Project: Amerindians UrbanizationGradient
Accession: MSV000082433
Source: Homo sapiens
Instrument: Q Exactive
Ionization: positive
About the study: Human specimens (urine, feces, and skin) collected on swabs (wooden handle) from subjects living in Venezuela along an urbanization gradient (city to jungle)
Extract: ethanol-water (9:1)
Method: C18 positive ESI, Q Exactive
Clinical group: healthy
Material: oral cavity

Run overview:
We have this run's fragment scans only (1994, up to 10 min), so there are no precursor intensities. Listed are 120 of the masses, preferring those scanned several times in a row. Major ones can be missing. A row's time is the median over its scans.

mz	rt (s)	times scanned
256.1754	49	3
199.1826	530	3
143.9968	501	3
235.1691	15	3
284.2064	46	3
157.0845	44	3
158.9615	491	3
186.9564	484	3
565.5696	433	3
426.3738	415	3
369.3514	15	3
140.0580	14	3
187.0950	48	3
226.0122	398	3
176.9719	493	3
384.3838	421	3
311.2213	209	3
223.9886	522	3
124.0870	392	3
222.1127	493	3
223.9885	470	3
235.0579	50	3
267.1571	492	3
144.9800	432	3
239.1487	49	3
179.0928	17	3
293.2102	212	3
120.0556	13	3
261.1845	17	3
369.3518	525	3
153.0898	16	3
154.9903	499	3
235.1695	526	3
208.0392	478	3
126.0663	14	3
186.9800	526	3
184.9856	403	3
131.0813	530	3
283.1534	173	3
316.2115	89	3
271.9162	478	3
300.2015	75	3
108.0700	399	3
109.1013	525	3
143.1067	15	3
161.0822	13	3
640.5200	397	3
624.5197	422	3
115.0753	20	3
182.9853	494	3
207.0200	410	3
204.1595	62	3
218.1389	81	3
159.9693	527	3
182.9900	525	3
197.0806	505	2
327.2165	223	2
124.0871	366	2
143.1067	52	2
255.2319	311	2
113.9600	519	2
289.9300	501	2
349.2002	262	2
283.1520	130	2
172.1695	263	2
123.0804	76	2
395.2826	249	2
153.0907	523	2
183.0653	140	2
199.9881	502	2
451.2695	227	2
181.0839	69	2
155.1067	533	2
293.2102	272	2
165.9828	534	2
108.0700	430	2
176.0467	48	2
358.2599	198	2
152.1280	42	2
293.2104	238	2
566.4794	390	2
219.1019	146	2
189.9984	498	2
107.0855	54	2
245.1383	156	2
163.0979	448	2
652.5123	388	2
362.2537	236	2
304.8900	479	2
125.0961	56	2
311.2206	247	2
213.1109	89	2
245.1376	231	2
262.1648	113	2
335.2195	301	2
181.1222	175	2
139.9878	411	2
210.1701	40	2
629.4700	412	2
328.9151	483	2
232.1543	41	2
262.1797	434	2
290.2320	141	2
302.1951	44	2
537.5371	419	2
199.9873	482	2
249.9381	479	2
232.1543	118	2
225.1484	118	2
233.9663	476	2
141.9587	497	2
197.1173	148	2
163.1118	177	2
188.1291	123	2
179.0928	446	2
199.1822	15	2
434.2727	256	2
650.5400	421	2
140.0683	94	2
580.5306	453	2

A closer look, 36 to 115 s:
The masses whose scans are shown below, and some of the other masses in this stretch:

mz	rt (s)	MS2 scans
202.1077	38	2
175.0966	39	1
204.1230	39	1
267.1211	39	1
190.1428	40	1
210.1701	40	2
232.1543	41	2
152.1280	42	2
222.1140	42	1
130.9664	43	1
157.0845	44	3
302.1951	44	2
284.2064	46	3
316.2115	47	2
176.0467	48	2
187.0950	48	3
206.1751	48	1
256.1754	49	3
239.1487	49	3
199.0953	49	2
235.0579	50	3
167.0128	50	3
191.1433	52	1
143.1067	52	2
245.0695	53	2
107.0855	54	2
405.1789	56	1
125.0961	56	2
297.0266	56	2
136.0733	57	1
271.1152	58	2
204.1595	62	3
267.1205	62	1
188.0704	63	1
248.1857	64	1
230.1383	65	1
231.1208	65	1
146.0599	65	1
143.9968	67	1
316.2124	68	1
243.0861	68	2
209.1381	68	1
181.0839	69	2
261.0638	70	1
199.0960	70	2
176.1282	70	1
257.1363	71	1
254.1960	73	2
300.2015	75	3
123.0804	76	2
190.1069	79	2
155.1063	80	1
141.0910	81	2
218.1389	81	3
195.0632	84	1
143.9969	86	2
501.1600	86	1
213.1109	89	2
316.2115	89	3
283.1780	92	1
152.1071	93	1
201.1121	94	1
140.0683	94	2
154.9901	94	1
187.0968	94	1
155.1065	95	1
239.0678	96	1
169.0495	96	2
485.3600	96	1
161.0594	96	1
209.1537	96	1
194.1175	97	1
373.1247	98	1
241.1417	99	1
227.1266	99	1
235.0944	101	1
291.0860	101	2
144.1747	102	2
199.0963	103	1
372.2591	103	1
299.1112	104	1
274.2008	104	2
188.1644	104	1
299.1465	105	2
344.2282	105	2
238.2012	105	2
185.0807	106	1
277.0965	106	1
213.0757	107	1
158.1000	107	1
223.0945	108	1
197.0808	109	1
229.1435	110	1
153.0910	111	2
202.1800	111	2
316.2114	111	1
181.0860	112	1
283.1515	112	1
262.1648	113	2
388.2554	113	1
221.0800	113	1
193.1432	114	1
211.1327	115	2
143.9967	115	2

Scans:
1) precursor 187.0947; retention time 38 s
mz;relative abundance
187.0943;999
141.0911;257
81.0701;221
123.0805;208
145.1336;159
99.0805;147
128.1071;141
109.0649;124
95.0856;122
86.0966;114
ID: Low-mass fragments fit 109.0649 C7H9O+, 95.0856 C7H11+. No formula scored well. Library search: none.

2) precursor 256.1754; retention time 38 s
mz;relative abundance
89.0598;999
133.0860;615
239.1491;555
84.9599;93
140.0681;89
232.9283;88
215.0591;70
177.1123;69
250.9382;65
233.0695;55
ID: [M+NH4]+ of C10H22O6, probably pentaethylene glycol, OCCOCCOCCOCCOCCO. (p = 0.82). Likely class: Organooxygen compounds.
Structure candidates for C10H22O6 [M+NH4]+, most likely first: pentaethylene glycol, OCCOCCOCCOCCOCCO: 82%; not listed: 18%
Fragment ions: 89.0598: C4H9O2+ (piece *CCOCCO); 177.1123: C8H17O4+ (piece *CCOCCOCCOCCO); 239.1491: C10H23O6+ (loss of NH3)

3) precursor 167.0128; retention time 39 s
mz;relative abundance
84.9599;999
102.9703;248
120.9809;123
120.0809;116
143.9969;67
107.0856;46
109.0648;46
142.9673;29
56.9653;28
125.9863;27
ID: Reads as calcium adduct ion (CaC5H7N2O2+). This scan alone may not settle the call. (p = 0.84)

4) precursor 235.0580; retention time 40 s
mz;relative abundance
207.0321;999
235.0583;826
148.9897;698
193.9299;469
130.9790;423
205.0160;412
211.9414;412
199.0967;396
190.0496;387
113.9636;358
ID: Tentative composition C10H12NaO5+. Another ion of the same compound would help confirm this. Some main peaks are unassigned, so the spectrum may be mixed.

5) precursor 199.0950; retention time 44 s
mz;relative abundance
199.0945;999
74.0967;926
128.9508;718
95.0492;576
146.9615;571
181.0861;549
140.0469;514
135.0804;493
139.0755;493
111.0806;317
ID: Low-mass fragments fit 111.0806 C7H11O+, 95.0492 C6H7O+. No formula scored well. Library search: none.

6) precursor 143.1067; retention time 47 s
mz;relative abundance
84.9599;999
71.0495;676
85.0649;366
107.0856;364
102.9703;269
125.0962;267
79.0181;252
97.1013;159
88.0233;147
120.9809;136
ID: Likely formula C8H14O2 ([M+H]+, ion C8H15O2+). (p = 0.85).
Fragment ions: 71.0495: C4H7O+ (loss of C4H8O); 85.0649: C5H9O+ (loss of C3H6O); 97.1013: C7H13+ (loss of CH2O2); 107.0856: C8H11+ (loss of 2 H2O); 125.0962: C8H13O+ (loss of H2O)

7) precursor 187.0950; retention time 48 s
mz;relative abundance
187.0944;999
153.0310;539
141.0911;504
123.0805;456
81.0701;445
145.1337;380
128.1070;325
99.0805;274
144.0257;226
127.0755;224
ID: Low-mass fragments fit 127.0755 C7H11O2+, 99.0805 C6H11O+, 81.0701 C6H9+. No formula scored well. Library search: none.

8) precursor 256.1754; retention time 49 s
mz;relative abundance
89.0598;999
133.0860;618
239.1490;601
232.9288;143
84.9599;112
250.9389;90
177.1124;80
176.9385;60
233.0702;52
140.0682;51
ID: [M+NH4]+ of C10H22O6, probably pentaethylene glycol, OCCOCCOCCOCCOCCO. (p = 0.82). Likely class: Organooxygen compounds.
Structure candidates for C10H22O6 [M+NH4]+, most likely first: pentaethylene glycol, OCCOCCOCCOCCOCCO: 82%; not listed: 18%
Fragment ions: 89.0598: C4H9O2+ (piece *CCOCCO); 177.1124: C8H17O4+ (piece *CCOCCOCCOCCO); 239.1490: C10H23O6+ (loss of NH3)

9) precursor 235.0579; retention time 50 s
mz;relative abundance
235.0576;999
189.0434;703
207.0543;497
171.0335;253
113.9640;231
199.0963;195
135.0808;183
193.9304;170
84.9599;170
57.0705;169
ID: Tentative composition C10H12NaO5+. This scan alone may not settle the call. Some main peaks are unassigned, so the spectrum may be mixed.

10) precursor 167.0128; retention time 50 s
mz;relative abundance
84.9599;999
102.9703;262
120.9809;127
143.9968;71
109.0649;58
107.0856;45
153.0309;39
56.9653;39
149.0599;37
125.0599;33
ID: Reads as inorganic or metal-containing ion. (p = 0.80)

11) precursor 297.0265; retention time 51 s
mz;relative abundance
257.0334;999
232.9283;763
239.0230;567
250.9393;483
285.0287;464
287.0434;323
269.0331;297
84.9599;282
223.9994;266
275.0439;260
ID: Reads as metal adduct ion. (p = 0.55)

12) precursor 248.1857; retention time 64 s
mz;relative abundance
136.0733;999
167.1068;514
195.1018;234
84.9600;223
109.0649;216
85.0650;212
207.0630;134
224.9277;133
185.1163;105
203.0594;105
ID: Likely formula C12H22O4 ([M+NH4]+, ion C12H26NO4+). (p = 0.72).
Fragment ions: 85.0650: C5H9O+; 109.0649: C7H9O+; 167.1068: C10H15O2+

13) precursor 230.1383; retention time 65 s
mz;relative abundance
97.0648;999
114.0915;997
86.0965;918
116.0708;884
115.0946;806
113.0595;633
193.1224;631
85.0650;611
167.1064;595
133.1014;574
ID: Tentative composition C11H20NO4+. (p = 0.61).
Fragment ions: 85.0650: C5H9O+; 97.0648: C6H9O+; 113.0595: C6H9O2+; 167.1064: C10H15O2+ (loss of CH5NO2)

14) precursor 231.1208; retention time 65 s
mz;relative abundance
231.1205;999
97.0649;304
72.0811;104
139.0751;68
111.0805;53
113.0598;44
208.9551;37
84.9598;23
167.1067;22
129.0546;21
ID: [M+Na]+ of C9H20O5; a weak lead is COCCOCCOCCOCCO or something close to it. Another ion of the same compound would help confirm this. (p = 0.51).
Fragment ions: 97.0649: C6H9O+; 111.0805: C7H11O+; 113.0598: C6H9O2+; 129.0546: C6H9O3+; 139.0751: C8H11O2+; 231.1205: C9H20NaO5+ (precursor)

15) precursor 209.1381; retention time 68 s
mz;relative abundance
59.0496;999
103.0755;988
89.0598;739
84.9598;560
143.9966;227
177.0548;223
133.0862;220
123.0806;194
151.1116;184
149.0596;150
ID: Elutes with scan 14, and the two masses fit one molecule, C9H20O5, as [M+Na]+ there and [M+H]+ here. [M+H]+ of C9H20O5; a weak lead is COCCOCCOCCOCCO or something close to it. (p = 0.52).
Structure candidates for C9H20O5 [M+H]+, most likely first: COCCOCCOCCOCCO: 42%; not listed: 58%
Fragment ions: 59.0496: C3H7O+; 89.0598: C4H9O2+; 103.0755: C5H11O2+; 123.0806: C8H11O+

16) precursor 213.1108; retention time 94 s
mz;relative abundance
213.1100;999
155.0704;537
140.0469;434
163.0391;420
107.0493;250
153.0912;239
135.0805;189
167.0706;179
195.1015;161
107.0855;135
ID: Neutral losses: H2O to 195.1015. Low-mass fragments fit 155.0704 C8H11O3+, 107.0855 C8H11+, 107.0493 C7H7O+. No formula scored well. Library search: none.

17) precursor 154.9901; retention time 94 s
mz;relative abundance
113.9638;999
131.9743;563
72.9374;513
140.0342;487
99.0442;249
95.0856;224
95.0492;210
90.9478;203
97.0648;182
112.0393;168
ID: Reads as iron adduct ion (FeC4H7N2O+). (p = 0.93)

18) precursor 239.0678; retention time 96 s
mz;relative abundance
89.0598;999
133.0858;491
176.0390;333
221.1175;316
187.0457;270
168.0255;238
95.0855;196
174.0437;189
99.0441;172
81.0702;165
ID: Likely formula C10H16O4 ([M+K]+, ion C10H16KO4+). (p = 0.73).
Fragment ions: 81.0702: C6H9+; 89.0598: C4H9O2+; 95.0855: C7H11+; 99.0441: C5H7O2+; 174.0437: C9H11KO+•

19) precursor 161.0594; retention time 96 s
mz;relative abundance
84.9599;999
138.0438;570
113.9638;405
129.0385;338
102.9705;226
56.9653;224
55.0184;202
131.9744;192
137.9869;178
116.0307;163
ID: Tentative composition C10H9O2+. This spectrum alone may not be enough to confirm it. Some main peaks are unassigned, so the spectrum may be mixed.

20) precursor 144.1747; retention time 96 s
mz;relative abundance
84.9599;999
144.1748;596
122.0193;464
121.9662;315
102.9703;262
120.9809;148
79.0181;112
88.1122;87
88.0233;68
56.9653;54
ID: Tentative composition C9H22N+. This spectrum alone may not be enough to confirm it. Some main peaks are unassigned, so the spectrum may be mixed.

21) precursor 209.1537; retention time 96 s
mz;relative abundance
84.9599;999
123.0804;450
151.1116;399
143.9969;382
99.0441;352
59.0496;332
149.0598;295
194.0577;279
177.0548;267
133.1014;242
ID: Likely formula C13H20O2 ([M+H]+, ion C13H21O2+). (p = 0.76).
Structure candidates for C13H20O2 [M+H]+, most likely first: CC(=O)C=CC12OC1(C)CCCC2(C)C: 10%; CC(=O)C=CC1C(C)=CC(O)CC1(C)C: 6%; not listed: 84%
Fragment ions: 59.0496: C3H7O+; 99.0441: C5H7O2+; 123.0804: C8H11O+ (loss of C5H10O); 151.1116: C10H15O+ (loss of C3H6O)

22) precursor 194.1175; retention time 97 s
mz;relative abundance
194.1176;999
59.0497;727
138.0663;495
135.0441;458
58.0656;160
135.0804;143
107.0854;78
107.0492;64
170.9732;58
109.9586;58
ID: Likely formula C11H15NO2 ([M+H]+, ion C11H16NO2+). (p = 0.79).
Structure candidates for C11H15NO2 [M+H]+, most likely first: 4-amino-2,2-dimethyl-3,4-dihydrochromen-6-ol, CC1(C)CC(N)c2cc(O)ccc2O1: 14%; 4-amino-2,2-dimethyl-3,4-dihydrochromen-8-ol, CC1(C)CC(N)c2cccc(O)c2O1: 9%; 4-amino-2,2-dimethyl-3,4-dihydrochromen-7-ol, CC1(C)CC(N)c2ccc(O)cc2O1: 6%; not listed: 71%
Fragment ions: 58.0656: C3H8N+; 59.0497: C3H7O+; 107.0492: C7H7O+ (loss of C4H9NO); 107.0854: C8H11+ (loss of C3H5NO2); 135.0441: C8H7O2+ (loss of C3H9N); 135.0804: C9H11O+ (loss of C2H5NO); 194.1176: C11H16NO2+ (precursor)

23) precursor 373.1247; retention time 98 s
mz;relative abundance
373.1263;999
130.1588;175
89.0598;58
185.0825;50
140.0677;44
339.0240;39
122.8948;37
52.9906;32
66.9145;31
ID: Low-mass fragments fit 130.1588 C8H20N+, 89.0598 C4H9O2+. Often a marker: 89.0598 (polyethylene glycol unit); isomers are possible. No formula scored well. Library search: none.

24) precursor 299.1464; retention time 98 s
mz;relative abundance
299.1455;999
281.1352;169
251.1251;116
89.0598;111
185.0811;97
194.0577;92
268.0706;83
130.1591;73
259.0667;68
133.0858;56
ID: Tentative composition C13H24NaO6+. (p = 0.64).
Fragment ions: 89.0598: C4H9O2+; 185.0811: C9H13O4+; 251.1251: C12H20NaO4+ (loss of CH4O2); 281.1352: C13H22NaO5+ (loss of H2O); 299.1455: C13H24NaO6+ (precursor)

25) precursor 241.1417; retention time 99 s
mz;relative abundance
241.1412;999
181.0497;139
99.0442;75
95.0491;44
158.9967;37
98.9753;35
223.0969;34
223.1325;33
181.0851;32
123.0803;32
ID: Neutral losses: H2O to 223.1325. Low-mass fragments fit 99.0442 C5H7O2+. No formula scored well. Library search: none.

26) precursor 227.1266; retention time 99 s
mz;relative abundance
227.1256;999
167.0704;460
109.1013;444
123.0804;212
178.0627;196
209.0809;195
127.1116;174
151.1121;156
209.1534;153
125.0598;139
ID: Low-mass fragments fit 151.1121 C10H15O+, 109.1013 C8H13+. No formula scored well. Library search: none.

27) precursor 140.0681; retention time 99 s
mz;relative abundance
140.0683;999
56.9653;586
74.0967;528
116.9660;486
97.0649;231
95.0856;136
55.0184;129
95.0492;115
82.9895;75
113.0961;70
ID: Tentative composition C5H11NNaO2+. This spectrum alone may not be enough to confirm it. Some main peaks are unassigned, so the spectrum may be mixed.

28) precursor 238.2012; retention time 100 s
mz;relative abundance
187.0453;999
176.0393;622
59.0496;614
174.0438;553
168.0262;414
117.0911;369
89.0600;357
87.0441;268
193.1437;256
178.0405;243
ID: Tentative composition C11H28NO4+. This scan alone may not settle the call. Some main peaks are unassigned, so the spectrum may be mixed.

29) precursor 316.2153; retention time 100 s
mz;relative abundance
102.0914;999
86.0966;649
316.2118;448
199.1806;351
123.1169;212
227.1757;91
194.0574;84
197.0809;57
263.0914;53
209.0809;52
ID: Low-mass fragments fit 123.1169 C9H15+, 102.0914 C5H12NO+, 86.0966 C5H12N+. Often a marker: 86.0966 (leucine or isoleucine immonium); isomers are possible. No formula scored well. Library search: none.

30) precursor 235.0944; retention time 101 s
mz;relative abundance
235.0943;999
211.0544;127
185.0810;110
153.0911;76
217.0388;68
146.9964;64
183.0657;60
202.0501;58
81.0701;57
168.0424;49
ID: Tentative composition C11H16NaO4+.

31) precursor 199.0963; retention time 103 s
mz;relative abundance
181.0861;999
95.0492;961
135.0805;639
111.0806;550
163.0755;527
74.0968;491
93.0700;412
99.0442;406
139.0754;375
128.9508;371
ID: Likely formula C10H14O4 ([M+H]+, ion C10H15O4+). (p = 0.82).
Fragment ions: 93.0700: C7H9+; 95.0492: C6H7O+; 99.0442: C5H7O2+; 111.0806: C7H11O+ (loss of C3H4O3); 135.0805: C9H11O+ (loss of CH2O2 + H2O); 139.0754: C8H11O2+ (loss of C2H4O2); 163.0755: C10H11O2+ (loss of 2 H2O); 181.0861: C10H13O3+ (loss of H2O)

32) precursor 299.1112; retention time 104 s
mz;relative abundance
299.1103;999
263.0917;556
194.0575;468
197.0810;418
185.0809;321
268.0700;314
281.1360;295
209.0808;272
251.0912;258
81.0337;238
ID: Neutral losses: CH5N to 268.0700. Low-mass fragments fit 81.0337 C5H5O+. No formula scored well. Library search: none.

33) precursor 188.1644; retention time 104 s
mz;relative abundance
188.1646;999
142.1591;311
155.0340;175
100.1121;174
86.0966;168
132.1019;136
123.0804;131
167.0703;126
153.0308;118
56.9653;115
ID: [M+H]+ of C10H21NO2; a weak lead is 2-(dibutylamino)acetic acid, CCCCN(CCCC)CC(=O)O or something close to it.

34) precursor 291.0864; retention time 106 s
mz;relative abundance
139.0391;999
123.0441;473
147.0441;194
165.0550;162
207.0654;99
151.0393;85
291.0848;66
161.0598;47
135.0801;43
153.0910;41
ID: Level 2: epicatechin | C15H14O6 | [M+H]+ | Oc1cc(O)c2c(c1)OC(c1ccc(O)c(O)c1)C(O)C2 The spectrum does not separate it from 3`,4,4`,5,7-Pentahydroxyflavan (Oc1cc(O)c2c(c1)OC(c1ccc(O)c(O)c1)CC2O). Class: Flavonoids.
Fragment ions: 123.0441: C7H7O2+; 139.0391: C7H7O3+; 147.0441: C9H7O2+; 151.0393: C8H7O3+; 161.0598: C10H9O2+; 165.0550: C9H9O3+; 207.0654: C11H11O4+ (loss of C4H4O2); 291.0848: C15H15O6+ (precursor)

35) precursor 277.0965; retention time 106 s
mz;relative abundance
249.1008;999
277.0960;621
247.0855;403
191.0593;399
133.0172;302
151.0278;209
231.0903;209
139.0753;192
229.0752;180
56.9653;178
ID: Reads as calcium adduct ion (CaC10H21O6+). (p = 0.95)

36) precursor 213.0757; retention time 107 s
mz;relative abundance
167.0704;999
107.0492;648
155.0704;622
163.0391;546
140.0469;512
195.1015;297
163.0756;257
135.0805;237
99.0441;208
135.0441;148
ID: [M+H]+ of C10H12O5; best candidate, uncertain: Danielone, COc1cc(C(=O)CO)cc(OC)c1O. (p = 0.66).
Structure candidates for C10H12O5 [M+H]+, most likely first: Danielone, COc1cc(C(=O)CO)cc(OC)c1O: 66%; not listed: 34%
Fragment ions: 99.0441: C5H7O2+; 107.0492: C7H7O+; 135.0441: C8H7O2+ (loss of C2H6O3); 135.0805: C9H11O+ (loss of CH2O4); 140.0469: C7H8O3+•; 155.0704: C8H11O3+ (loss of C2H2O2); 163.0391: C9H7O3+; 167.0704: C9H11O3+ (loss of CH2O2)

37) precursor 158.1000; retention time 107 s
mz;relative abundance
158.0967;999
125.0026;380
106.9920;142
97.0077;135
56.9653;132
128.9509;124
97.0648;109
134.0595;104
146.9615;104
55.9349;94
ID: No formula scored well. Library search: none.

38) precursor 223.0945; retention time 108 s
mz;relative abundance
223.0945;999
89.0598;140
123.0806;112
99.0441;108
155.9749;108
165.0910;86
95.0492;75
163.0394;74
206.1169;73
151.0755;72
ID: Likely formula C10H16O4 ([M+Na]+, ion C10H16NaO4+). This scan alone may not settle the call. (p = 0.72).
Fragment ions: 89.0598: C4H9O2+; 95.0492: C6H7O+; 99.0441: C5H7O2+; 123.0806: C8H11O+; 151.0755: C9H11O2+; 165.0910: C10H13O2+; 223.0945: C10H16NaO4+ (precursor)

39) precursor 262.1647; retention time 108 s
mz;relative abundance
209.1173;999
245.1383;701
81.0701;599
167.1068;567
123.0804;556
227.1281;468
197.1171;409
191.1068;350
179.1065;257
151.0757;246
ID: The ion is C12H24NO5+. (p = 1.00).
Fragment ions: 81.0701: C6H9+; 123.0804: C8H11O+; 151.0757: C9H11O2+; 167.1068: C10H15O2+; 179.1065: C11H15O2+; 191.1068: C12H15O2+; 197.1171: C11H17O3+; 209.1173: C12H17O3+ (loss of 2 H2O + NH3); 227.1281: C12H19O4+ (loss of H2O + NH3); 245.1383: C12H21O5+ (loss of NH3)

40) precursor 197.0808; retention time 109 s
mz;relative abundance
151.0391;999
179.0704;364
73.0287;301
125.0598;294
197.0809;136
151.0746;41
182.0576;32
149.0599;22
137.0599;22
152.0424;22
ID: The ion is C10H13O4+. (p = 1.00). Likely class: Organooxygen compounds.
Fragment ions: 73.0287: C3H5O2+; 125.0598: C7H9O2+ (loss of C3H4O2); 151.0391: C8H7O3+ (loss of C2H6O); 151.0746: C9H11O2+ (loss of CH2O2); 179.0704: C10H11O3+ (loss of H2O); 197.0809: C10H13O4+ (precursor)

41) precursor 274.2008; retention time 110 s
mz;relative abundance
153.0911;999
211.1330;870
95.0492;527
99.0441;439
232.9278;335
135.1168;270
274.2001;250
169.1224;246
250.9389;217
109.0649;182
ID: Likely formula C14H24O4 ([M+NH4]+, ion C14H28NO4+). (p = 0.72).
Fragment ions: 95.0492: C6H7O+; 99.0441: C5H7O2+; 109.0649: C7H9O+; 135.1168: C10H15+; 169.1224: C10H17O2+; 211.1330: C12H19O3+; 274.2001: C14H28NO4+ (precursor)

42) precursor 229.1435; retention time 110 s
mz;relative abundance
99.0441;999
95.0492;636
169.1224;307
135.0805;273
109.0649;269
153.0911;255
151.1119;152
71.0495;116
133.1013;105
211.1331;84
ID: Likely formula C12H20O4 ([M+H]+, ion C12H21O4+). (p = 0.97).
Fragment ions: 71.0495: C4H7O+; 95.0492: C6H7O+; 99.0441: C5H7O2+; 109.0649: C7H9O+; 135.0805: C9H11O+; 151.1119: C10H15O+ (loss of C2H6O3); 153.0911: C9H13O2+ (loss of C3H8O2); 169.1224: C10H17O2+ (loss of C2H4O2); 211.1331: C12H19O3+ (loss of H2O)

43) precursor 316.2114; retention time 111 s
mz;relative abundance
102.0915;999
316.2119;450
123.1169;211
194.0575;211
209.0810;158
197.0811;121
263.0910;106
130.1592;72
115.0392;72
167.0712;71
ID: Likely formula C16H29NO5 ([M+H]+, ion C16H30NO5+). This scan alone may not settle the call. (p = 0.91).
Structure candidates for C16H29NO5 [M+H]+, most likely first: COC(=O)CCC(=O)OCCN1C(C)(C)CC(O)CC1(C)C: 40%; C=C(CC(=O)OC)OOCCN1C(C)(C)CC(O)CC1(C)C: 4%; not listed: 56%
Fragment ions: 102.0915: C5H12NO+; 115.0392: C5H7O3+; 123.1169: C9H15+; 130.1592: C8H20N+; 167.0712: C9H11O3+; 316.2119: C16H30NO5+ (precursor)

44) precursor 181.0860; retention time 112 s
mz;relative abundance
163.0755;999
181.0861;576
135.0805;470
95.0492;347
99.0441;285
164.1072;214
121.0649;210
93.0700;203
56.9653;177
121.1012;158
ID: The ion is C10H13O3+. (p = 1.00).
Fragment ions: 93.0700: C7H9+ (loss of C3H4O3); 95.0492: C6H7O+ (loss of C4H6O2); 99.0441: C5H7O2+ (loss of C5H6O); 121.0649: C8H9O+ (loss of C2H4O2); 135.0805: C9H11O+ (loss of CH2O2); 163.0755: C10H11O2+ (loss of H2O); 181.0861: C10H13O3+ (precursor)

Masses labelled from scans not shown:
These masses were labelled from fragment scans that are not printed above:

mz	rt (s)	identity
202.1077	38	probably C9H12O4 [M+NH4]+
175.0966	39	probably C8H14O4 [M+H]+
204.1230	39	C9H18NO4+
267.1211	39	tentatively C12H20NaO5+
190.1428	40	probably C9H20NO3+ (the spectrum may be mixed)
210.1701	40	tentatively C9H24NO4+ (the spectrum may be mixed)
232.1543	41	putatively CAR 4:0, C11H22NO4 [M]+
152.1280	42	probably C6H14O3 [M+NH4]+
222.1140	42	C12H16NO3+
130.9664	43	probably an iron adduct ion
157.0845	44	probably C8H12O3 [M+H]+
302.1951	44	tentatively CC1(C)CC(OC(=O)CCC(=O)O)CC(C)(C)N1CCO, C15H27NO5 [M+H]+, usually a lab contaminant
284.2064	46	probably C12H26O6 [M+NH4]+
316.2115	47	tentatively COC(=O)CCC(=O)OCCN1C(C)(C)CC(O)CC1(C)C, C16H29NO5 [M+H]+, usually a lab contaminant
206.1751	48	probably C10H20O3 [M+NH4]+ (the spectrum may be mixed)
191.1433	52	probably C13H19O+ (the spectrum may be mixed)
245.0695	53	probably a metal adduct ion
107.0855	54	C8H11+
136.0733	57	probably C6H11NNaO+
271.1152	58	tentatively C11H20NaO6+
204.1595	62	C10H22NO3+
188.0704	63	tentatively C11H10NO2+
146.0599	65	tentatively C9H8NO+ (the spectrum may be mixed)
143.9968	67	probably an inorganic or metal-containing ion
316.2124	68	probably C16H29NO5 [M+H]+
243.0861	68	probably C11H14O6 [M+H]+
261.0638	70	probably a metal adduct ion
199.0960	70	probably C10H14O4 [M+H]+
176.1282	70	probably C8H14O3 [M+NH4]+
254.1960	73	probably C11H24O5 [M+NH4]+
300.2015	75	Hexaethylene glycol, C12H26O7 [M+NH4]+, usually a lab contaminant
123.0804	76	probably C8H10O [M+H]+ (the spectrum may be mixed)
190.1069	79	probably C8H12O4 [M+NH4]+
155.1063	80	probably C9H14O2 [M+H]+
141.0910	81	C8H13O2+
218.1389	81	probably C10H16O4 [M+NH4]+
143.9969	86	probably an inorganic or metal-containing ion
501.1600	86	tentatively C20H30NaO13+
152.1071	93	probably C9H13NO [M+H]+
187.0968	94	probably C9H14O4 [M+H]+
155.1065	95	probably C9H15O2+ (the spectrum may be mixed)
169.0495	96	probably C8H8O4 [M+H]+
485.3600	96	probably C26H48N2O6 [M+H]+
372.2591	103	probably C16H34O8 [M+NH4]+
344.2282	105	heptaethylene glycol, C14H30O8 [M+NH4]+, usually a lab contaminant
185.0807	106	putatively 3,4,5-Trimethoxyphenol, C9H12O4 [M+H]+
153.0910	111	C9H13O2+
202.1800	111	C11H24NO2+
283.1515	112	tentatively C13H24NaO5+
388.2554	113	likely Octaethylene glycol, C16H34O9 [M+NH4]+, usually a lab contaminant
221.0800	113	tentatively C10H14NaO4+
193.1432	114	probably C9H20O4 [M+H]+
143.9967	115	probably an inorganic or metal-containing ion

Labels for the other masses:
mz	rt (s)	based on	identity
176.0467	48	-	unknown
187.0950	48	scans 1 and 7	unknown
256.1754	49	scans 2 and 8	likely pentaethylene glycol, C10H22O6 [M+NH4]+, usually a lab contaminant
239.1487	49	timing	probably [M+H]+ of the molecule that gives 256.1754 (likely pentaethylene glycol), usually a lab contaminant
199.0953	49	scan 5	unknown
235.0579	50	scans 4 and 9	tentatively C10H12NaO5+ (the spectrum may be mixed)
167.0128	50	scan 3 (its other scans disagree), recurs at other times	probably a calcium adduct ion (perhaps background, or a peak's tail)
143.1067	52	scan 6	probably C8H14O2 [M+H]+
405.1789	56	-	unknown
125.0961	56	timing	probably [M+H-H2O]+ of the molecule that gives 143.1067 (C8H14O2)
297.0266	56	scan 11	probably a metal adduct ion
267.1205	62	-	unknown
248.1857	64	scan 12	probably C12H22O4 [M+NH4]+
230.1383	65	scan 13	tentatively C11H20NO4+
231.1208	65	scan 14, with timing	probably [M+Na]+ of the molecule that gives 209.1381 (tentatively COCCOCCOCCOCCO or an isomer), usually a lab contaminant
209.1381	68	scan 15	tentatively COCCOCCOCCOCCO or an isomer, C9H20O5 [M+H]+, usually a lab contaminant
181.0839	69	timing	probably [M+Na]+ of the molecule that gives 176.1282 (C8H14O3)
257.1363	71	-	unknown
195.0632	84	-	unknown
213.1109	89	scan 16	unknown
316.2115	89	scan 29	unknown
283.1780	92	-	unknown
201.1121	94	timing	probably [M+H]+ of the molecule that gives 239.0678 (C10H16O4)
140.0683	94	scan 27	tentatively C5H11NNaO2+ (the spectrum may be mixed)
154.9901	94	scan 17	probably an iron adduct ion
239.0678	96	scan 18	probably C10H16O4 [M+K]+
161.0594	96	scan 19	tentatively C10H9O2+ (the spectrum may be mixed)
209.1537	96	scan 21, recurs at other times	probably C13H20O2 [M+H]+ (perhaps background, or a peak's tail)
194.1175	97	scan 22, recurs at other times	probably C11H15NO2 [M+H]+ (perhaps background, or a peak's tail)
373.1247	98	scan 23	unknown
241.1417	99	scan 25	unknown
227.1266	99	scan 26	unknown
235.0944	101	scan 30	tentatively C11H16NaO4+
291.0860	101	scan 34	putatively epicatechin or an isomer, C15H14O6 [M+H]+
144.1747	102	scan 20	tentatively C9H22N+ (the spectrum may be mixed)
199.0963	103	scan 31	probably C10H14O4 [M+H]+
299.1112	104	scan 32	unknown
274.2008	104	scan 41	probably C14H24O4 [M+NH4]+
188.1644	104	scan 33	tentatively 2-(dibutylamino)acetic acid or an isomer, C10H21NO2 [M+H]+
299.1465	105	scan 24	tentatively C13H24NaO6+
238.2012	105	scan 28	tentatively C11H28NO4+ (the spectrum may be mixed)
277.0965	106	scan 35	probably a calcium adduct ion
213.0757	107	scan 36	tentatively Danielone, C10H12O5 [M+H]+
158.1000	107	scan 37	unknown
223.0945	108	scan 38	probably C10H16O4 [M+Na]+
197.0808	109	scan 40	C10H13O4+
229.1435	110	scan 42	probably C12H20O4 [M+H]+
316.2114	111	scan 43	probably C16H29NO5 [M+H]+
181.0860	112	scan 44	C10H13O3+
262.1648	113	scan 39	C12H24NO5+
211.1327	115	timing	probably [M+H-H2O]+ of the molecule that gives 229.1435 (C12H20O4)

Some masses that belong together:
- At 49 s, 2 masses probably come from one molecule, likely pentaethylene glycol (C10H22O6), usually a lab contaminant: 256.1754 [M+NH4]+ and 239.1487 [M+H]+.
- At 52 s, 2 masses probably come from one molecule, C8H14O2: 143.1067 [M+H]+ and 125.0961 [M+H-H2O]+.
- At 68 s, 2 masses probably come from one molecule, tentatively COCCOCCOCCOCCO or an isomer (C9H20O5), usually a lab contaminant: 209.1381 [M+H]+ and 231.1208 [M+Na]+.
- At 70 s, 2 masses probably come from one molecule, C8H14O3: 176.1282 [M+NH4]+ and 181.0839 [M+Na]+.
- At 96 s, 2 masses probably come from one molecule, C10H16O4: 239.0678 [M+K]+ and 201.1121 [M+H]+.
- At 110 s, 2 masses probably come from one molecule, C12H20O4: 229.1435 [M+H]+ and 211.1327 [M+H-H2O]+.